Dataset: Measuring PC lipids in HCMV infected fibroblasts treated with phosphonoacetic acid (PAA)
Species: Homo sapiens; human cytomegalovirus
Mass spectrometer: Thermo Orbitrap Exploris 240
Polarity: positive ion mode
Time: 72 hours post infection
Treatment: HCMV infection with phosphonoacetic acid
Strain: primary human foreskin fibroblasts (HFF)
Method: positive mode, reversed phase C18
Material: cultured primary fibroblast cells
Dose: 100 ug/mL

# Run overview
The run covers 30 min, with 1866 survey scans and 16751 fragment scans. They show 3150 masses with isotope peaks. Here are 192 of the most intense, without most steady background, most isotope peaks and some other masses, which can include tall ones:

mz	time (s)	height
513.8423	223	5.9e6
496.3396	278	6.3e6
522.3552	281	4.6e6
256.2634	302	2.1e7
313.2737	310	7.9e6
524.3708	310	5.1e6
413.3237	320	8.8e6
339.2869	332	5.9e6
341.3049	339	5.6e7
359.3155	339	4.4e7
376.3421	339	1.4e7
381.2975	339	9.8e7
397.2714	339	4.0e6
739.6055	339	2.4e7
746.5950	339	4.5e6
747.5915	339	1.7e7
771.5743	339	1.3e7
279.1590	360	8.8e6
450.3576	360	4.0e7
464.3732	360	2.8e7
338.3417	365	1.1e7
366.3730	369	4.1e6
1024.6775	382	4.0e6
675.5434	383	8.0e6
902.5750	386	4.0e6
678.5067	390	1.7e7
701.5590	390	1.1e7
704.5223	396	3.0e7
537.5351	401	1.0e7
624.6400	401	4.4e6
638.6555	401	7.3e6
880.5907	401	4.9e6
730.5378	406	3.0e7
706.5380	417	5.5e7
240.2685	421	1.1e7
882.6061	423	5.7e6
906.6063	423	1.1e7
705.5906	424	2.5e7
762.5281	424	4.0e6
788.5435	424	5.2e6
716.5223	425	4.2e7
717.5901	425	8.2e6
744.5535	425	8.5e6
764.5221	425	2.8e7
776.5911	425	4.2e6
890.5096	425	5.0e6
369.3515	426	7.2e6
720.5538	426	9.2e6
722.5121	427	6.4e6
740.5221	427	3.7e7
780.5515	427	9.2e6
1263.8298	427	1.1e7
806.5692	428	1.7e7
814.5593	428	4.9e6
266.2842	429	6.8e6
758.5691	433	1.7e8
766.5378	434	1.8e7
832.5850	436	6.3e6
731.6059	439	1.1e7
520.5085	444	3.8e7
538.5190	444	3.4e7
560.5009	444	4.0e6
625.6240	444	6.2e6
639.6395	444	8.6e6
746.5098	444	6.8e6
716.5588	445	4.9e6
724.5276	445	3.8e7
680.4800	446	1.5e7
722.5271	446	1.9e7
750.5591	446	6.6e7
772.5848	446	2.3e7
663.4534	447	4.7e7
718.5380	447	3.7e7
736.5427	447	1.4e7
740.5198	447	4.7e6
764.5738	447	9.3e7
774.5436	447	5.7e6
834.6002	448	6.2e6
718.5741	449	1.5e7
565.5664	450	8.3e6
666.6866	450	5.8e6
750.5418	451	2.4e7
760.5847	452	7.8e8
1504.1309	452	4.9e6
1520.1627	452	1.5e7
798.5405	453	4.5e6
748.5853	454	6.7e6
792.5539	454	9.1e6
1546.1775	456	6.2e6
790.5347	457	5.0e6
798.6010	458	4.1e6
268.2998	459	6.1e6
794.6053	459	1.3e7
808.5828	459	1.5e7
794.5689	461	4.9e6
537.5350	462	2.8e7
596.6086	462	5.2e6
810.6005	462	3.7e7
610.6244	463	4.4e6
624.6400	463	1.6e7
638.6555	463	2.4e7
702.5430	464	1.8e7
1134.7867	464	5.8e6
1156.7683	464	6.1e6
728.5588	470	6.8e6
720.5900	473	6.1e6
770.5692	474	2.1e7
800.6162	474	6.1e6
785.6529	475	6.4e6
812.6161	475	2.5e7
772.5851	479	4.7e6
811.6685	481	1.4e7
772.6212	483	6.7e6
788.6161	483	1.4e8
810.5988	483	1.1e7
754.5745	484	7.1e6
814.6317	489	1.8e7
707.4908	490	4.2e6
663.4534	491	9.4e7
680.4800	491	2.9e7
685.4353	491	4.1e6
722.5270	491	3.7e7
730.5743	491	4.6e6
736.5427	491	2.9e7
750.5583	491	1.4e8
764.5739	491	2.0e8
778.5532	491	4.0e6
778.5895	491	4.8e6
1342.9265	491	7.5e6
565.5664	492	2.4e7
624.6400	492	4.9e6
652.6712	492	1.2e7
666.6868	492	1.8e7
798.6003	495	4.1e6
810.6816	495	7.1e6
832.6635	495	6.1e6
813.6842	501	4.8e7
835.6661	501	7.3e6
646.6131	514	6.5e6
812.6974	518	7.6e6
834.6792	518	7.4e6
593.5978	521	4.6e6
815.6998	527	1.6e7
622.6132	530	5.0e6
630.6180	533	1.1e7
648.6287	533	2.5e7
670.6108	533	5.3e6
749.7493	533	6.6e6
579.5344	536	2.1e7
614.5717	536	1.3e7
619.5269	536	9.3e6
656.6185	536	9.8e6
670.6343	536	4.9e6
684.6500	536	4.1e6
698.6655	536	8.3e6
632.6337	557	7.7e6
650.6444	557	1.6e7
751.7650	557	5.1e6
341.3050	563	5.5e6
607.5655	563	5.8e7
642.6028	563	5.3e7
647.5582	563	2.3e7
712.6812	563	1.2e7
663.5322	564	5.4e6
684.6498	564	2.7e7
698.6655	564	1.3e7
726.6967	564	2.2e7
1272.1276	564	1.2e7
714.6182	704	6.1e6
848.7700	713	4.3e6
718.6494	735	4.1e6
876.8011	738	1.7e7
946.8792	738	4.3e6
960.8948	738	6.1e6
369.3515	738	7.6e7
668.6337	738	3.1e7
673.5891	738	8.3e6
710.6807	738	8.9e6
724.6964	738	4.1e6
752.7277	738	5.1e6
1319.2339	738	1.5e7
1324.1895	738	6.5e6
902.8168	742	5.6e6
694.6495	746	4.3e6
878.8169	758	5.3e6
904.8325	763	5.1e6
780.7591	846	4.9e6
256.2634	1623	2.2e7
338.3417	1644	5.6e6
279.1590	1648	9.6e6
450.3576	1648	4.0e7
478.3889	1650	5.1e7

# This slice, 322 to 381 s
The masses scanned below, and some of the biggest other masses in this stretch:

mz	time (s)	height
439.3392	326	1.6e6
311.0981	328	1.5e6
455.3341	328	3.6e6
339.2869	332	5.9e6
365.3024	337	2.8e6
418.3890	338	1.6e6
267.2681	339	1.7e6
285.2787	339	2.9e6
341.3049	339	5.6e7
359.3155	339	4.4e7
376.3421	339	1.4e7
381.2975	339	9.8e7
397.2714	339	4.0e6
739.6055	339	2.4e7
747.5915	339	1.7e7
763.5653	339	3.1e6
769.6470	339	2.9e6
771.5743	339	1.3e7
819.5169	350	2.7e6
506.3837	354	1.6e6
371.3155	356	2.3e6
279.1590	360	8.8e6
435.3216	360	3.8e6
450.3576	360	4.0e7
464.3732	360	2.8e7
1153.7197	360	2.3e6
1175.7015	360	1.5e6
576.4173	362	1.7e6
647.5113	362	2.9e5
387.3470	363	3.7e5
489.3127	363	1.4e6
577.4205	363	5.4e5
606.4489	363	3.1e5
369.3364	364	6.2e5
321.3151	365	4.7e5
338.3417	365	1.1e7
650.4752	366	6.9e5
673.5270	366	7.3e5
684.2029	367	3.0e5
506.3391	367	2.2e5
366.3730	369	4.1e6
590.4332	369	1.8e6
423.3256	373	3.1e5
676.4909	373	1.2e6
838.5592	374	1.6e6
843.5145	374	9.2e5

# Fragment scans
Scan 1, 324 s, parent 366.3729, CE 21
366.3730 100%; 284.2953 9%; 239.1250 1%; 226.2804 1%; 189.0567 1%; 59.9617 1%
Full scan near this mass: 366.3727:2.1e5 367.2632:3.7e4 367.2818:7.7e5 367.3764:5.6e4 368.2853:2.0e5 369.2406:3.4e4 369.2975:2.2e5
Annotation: The ion is C24H48NO+. Estimated probability 0.91.
Peaks:
  366.3730 = C24H48NO+ precursor
  284.2953 = C18H38NO+ (C6H10 lost)
Ranked candidates for C24H47NO [M+H]+:
  N-cyclohexyloctadecanamide, CCCCCCCCCCCCCCCCCC(=O)NC1CCCCC1 14%
  none of these 86%

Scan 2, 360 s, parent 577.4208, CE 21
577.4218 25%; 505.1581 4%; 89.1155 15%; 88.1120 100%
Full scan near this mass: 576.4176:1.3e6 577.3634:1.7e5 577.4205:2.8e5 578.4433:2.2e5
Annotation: Ranked ion formulas (unconfirmed): C33H57N2O6+, score 0.19. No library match.

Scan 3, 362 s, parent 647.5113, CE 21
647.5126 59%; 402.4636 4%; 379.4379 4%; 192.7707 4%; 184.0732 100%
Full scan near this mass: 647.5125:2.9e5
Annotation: [M+H]+ of SM 30:1;O2, C35H71N2O6P (rule-based lipid annotation).
Peaks:
  647.5126 = C35H72N2O6P+ precursor
  184.0732 = C5H15NO4P+

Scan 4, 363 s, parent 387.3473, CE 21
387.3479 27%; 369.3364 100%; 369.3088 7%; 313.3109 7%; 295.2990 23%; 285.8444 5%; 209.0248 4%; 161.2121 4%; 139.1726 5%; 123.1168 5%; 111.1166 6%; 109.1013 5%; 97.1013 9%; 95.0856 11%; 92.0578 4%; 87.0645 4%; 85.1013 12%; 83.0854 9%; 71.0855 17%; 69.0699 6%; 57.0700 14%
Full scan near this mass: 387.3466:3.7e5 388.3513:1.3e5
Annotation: Tentatively the lipid MG 20:0 (C23H46O4, [M+H]+). Estimated probability 0.65.
Peaks:
  387.3479 = C23H47O4+ precursor
  369.3364 = C23H45O3+ (H2O lost)
  313.3109 = C20H41O2+ (C3H6O2 lost)
  295.2990 = C20H39O+ (C3H8O3 lost)
  123.1168 = C9H15+
  111.1166 = C8H15+
  109.1013 = C8H13+
  97.1013 = C7H13+
  95.0856 = C7H11+
  85.1013 = C6H13+
  83.0854 = C6H11+
  71.0855 = C5H11+
  69.0699 = C5H9+
  57.0700 = C4H9+

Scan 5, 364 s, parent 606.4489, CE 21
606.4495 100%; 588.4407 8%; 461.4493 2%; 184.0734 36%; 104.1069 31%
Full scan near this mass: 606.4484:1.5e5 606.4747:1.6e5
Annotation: Tentatively the lipid LPC 24:1 (C32H64NO7P, [M+H]+). Estimated probability 0.60. The spectrum may be mixed.
Peaks:
  606.4495 = C32H65NO7P+ precursor
  184.0734 = C5H15NO4P+
  104.1069 = C5H14NO+

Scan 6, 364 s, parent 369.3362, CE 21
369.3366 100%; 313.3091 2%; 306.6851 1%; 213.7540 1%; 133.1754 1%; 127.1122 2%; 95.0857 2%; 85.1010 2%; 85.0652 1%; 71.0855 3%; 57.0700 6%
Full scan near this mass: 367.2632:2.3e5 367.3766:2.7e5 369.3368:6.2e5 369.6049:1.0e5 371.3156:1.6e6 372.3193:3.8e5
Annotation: Elutes with scan 4, and together they fit one molecule, C23H46O4, as [M+H]+ there and [M+H-H2O]+ here. The ion is then C23H45O3+.
Peaks:
  369.3366 = C23H45O3+ precursor
  313.3091 = C20H41O2+ (C3H4O lost)
  127.1122 = C8H15O+
  95.0857 = C7H11+
  85.1010 = C6H13+
  85.0652 = C5H9O+
  71.0855 = C5H11+
  57.0700 = C4H9+

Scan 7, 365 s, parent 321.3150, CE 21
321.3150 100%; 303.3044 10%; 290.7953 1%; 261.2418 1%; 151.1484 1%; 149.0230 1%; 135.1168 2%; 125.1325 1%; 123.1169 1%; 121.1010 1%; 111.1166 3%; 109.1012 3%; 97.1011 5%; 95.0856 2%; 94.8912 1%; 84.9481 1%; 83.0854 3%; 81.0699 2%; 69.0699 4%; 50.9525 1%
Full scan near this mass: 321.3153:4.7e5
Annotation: The ion is C22H41O+. Estimated probability 1.00. Class: Fatty Acyls.
Peaks:
  321.3150 = C22H41O+ precursor
  303.3044 = C22H39+ (H2O lost)
  151.1484 = C11H19+
  135.1168 = C10H15+
  125.1325 = C9H17+
  123.1169 = C9H15+
  121.1010 = C9H13+
  111.1166 = C8H15+
  109.1012 = C8H13+
  97.1011 = C7H13+
  95.0856 = C7H11+
  83.0854 = C6H11+
  81.0699 = C6H9+
  69.0699 = C5H9+

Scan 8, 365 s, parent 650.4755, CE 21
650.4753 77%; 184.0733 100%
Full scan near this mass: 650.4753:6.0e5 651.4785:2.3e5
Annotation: phosphatidylcholine; PC 26:0; C34H68NO8P; [M+H]+. Sum composition; the individual chains are not resolved.
Peaks:
  650.4753 = C34H69NO8P+ precursor
  184.0733 = C5H15NO4P+

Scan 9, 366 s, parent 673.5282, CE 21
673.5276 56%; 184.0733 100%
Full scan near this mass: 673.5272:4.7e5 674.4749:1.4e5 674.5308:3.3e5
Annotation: Fragments are those of a sphingomyelin. Mass fits SM 32:2;O2, C37H73N2O6P, as [M+H]+. Only the total of carbons and double bonds is known.
Peaks:
  673.5276 = C37H74N2O6P+ precursor
  184.0733 = C5H15NO4P+

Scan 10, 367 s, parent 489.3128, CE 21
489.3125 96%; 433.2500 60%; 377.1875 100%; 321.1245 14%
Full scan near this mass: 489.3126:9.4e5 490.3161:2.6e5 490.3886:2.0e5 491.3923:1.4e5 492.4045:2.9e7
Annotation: Likely formula C29H45O4P ([M+H]+, ion C29H46O4P+). Estimated probability 0.92.
Peaks:
  489.3125 = C29H46O4P+ precursor
  433.2500 = C25H38O4P+ (C4H8 lost)
  377.1875 = C21H30O4P+
  321.1245 = C17H22O4P+
Ranked candidates for C29H45O4P [M+H]+:
  bis(2,4-ditert-butylphenyl) methyl phosphate, COP(=O)(Oc1ccc(C(C)(C)C)cc1C(C)(C)C)Oc1ccc(C(C)(C)C)cc1C(C)(C)C 21%
  none of these 79%

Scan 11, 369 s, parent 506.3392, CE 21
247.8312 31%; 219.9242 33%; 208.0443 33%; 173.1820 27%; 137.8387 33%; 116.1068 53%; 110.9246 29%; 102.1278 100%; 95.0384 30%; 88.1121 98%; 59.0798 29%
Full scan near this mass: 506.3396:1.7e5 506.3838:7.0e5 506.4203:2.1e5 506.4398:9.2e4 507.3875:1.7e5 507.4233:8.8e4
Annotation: The ion is C29H49NO4P+. Another ion of the same compound would help confirm this. Estimated probability 0.96.

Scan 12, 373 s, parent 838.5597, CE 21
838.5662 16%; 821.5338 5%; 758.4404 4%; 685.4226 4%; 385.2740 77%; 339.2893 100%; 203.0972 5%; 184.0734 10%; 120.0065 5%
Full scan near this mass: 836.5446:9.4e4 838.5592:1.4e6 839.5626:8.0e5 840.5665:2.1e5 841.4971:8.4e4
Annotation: Tentative composition C46H81NO10P+.
Peaks:
  838.5662 = C46H81NO10P+ precursor
  821.5338 = C46H78O10P+ (NH3 lost)
  385.2740 = C25H37O3+
  339.2893 = C21H39O3+
  184.0734 = C5H15NO4P+

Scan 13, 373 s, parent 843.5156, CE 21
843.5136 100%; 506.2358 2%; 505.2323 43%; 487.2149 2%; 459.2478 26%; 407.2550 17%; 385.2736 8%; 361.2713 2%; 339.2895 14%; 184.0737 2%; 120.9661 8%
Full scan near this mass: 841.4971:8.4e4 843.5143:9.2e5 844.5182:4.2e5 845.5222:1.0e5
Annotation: Tentative composition C46H77NaO10P+.
Peaks:
  843.5136 = C46H77NaO10P+ precursor
  505.2323 = C25H39NaO7P+
  459.2478 = C21H41NaO7P+
  385.2736 = C25H37O3+
  361.2713 = C21H38NaO3+
  339.2895 = C21H39O3+

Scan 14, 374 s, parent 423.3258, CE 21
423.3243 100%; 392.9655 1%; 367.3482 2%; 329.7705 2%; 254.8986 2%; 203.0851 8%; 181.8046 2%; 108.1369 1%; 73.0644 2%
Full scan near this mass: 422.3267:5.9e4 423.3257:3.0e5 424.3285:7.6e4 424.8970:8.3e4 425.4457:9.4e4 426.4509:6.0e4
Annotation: Ranked ion formulas (unconfirmed): C29H43O2+, score 0.67. If C29H43O2+: peaks explained: 203.0851 C16H11+, 73.0644 C4H9O+. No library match.

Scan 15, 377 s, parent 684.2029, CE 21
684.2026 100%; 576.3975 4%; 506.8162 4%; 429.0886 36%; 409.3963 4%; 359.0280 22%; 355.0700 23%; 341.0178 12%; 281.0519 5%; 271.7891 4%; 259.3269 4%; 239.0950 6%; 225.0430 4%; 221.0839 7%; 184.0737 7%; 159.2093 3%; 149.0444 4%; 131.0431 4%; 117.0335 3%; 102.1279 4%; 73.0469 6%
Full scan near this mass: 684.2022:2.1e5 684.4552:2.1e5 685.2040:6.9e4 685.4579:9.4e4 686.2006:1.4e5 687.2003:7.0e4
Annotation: No formula scored well. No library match.

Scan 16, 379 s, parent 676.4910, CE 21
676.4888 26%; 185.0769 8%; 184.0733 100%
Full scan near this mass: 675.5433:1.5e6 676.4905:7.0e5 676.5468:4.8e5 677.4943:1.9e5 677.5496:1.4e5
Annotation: [M+H]+ of PC 28:1, C36H70NO8P. Estimated probability 0.99.
Peaks:
  676.4888 = C36H71NO8P+ precursor
  184.0733 = C5H15NO4P+

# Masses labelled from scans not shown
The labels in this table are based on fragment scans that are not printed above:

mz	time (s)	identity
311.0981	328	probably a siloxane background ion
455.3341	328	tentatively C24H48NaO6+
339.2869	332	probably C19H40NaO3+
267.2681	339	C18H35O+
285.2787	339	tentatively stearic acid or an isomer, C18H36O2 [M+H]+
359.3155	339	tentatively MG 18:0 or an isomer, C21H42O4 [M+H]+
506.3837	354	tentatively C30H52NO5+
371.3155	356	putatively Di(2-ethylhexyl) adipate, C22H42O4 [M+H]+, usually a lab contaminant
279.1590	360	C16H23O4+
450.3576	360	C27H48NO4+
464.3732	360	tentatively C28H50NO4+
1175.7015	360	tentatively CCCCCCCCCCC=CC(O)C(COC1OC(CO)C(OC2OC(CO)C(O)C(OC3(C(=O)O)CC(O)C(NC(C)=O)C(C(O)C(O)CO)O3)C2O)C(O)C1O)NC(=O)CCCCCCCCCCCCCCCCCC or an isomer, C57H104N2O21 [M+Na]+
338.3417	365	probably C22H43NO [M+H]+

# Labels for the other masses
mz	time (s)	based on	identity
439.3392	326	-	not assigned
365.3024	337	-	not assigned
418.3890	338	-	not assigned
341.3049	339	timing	probably [M+H-H2O]+ of the molecule that gives 359.3155 (tentatively MG 18:0 or an isomer)
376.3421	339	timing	probably [M+NH4]+ of the molecule that gives 359.3155 (tentatively MG 18:0 or an isomer)
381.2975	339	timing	probably [M+Na]+ of the molecule that gives 359.3155 (tentatively MG 18:0 or an isomer)
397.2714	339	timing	probably [M+K]+ of the molecule that gives 359.3155 (tentatively MG 18:0 or an isomer)
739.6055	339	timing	probably [2M+Na]+ of the molecule that gives 359.3155 (tentatively MG 18:0 or an isomer)
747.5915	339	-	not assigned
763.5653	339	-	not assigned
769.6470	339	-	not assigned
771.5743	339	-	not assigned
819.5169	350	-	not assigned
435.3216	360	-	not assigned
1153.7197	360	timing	probably [M+H]+ of the molecule that gives 1175.7015 (C57H104N2O21)
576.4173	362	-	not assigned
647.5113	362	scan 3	SM 30:1;O2, C35H71N2O6P [M+H]+
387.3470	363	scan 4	tentatively MG 20:0, C23H46O4 [M+H]+
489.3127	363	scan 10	probably C29H45O4P [M+H]+
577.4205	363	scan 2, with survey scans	probably an isotope peak of 576.4173
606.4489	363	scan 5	tentatively LPC 24:1, C32H64NO7P [M+H]+ (the spectrum may be mixed)
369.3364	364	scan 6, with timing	probably [M+H-H2O]+ of the molecule that gives 387.3470 (tentatively MG 20:0)
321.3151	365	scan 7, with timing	probably [M+H-NH3]+ of the molecule that gives 338.3417 (C22H43NO)
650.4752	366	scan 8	PC 26:0, C34H68NO8P [M+H]+
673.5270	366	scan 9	SM 32:2;O2, C37H73N2O6P [M+H]+
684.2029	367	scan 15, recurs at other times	not assigned (perhaps background, or a peak's tail)
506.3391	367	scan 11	probably C29H49NO4P+
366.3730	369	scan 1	C24H48NO+
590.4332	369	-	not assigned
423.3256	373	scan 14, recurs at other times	not assigned (perhaps background, or a peak's tail)
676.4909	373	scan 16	PC 28:1, C36H70NO8P [M+H]+
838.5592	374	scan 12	tentatively C46H81NO10P+
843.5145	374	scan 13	tentatively C46H77NaO10P+

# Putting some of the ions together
- At 339 s, 6 masses probably come from one molecule, tentatively MG 18:0 or an isomer (C21H42O4): 359.3155 [M+H]+, 381.2975 [M+Na]+, 376.3421 [M+NH4]+, 397.2714 [M+K]+, 341.3049 [M+H-H2O]+ and 739.6055 [2M+Na]+.
- At 360 s, 2 masses probably come from one molecule, tentatively CCCCCCCCCCC=CC(O)C(COC1OC(CO)C(OC2OC(CO)C(O)C(OC3(C(=O)O)CC(O)C(NC(C)=O)C(C(O)C(O)CO)O3)C2O)C(O)C1O)NC(=O)CCCCCCCCCCCCCCCCCC or an isomer (C57H104N2O21): 1175.7015 [M+Na]+ and 1153.7197 [M+H]+.
- At 363 s, 2 masses probably come from one molecule, tentatively MG 20:0 (C23H46O4): 387.3470 [M+H]+ and 369.3364 [M+H-H2O]+.
- At 365 s, 2 masses probably come from one molecule, C22H43NO: 338.3417 [M+H]+ and 321.3151 [M+H-NH3]+.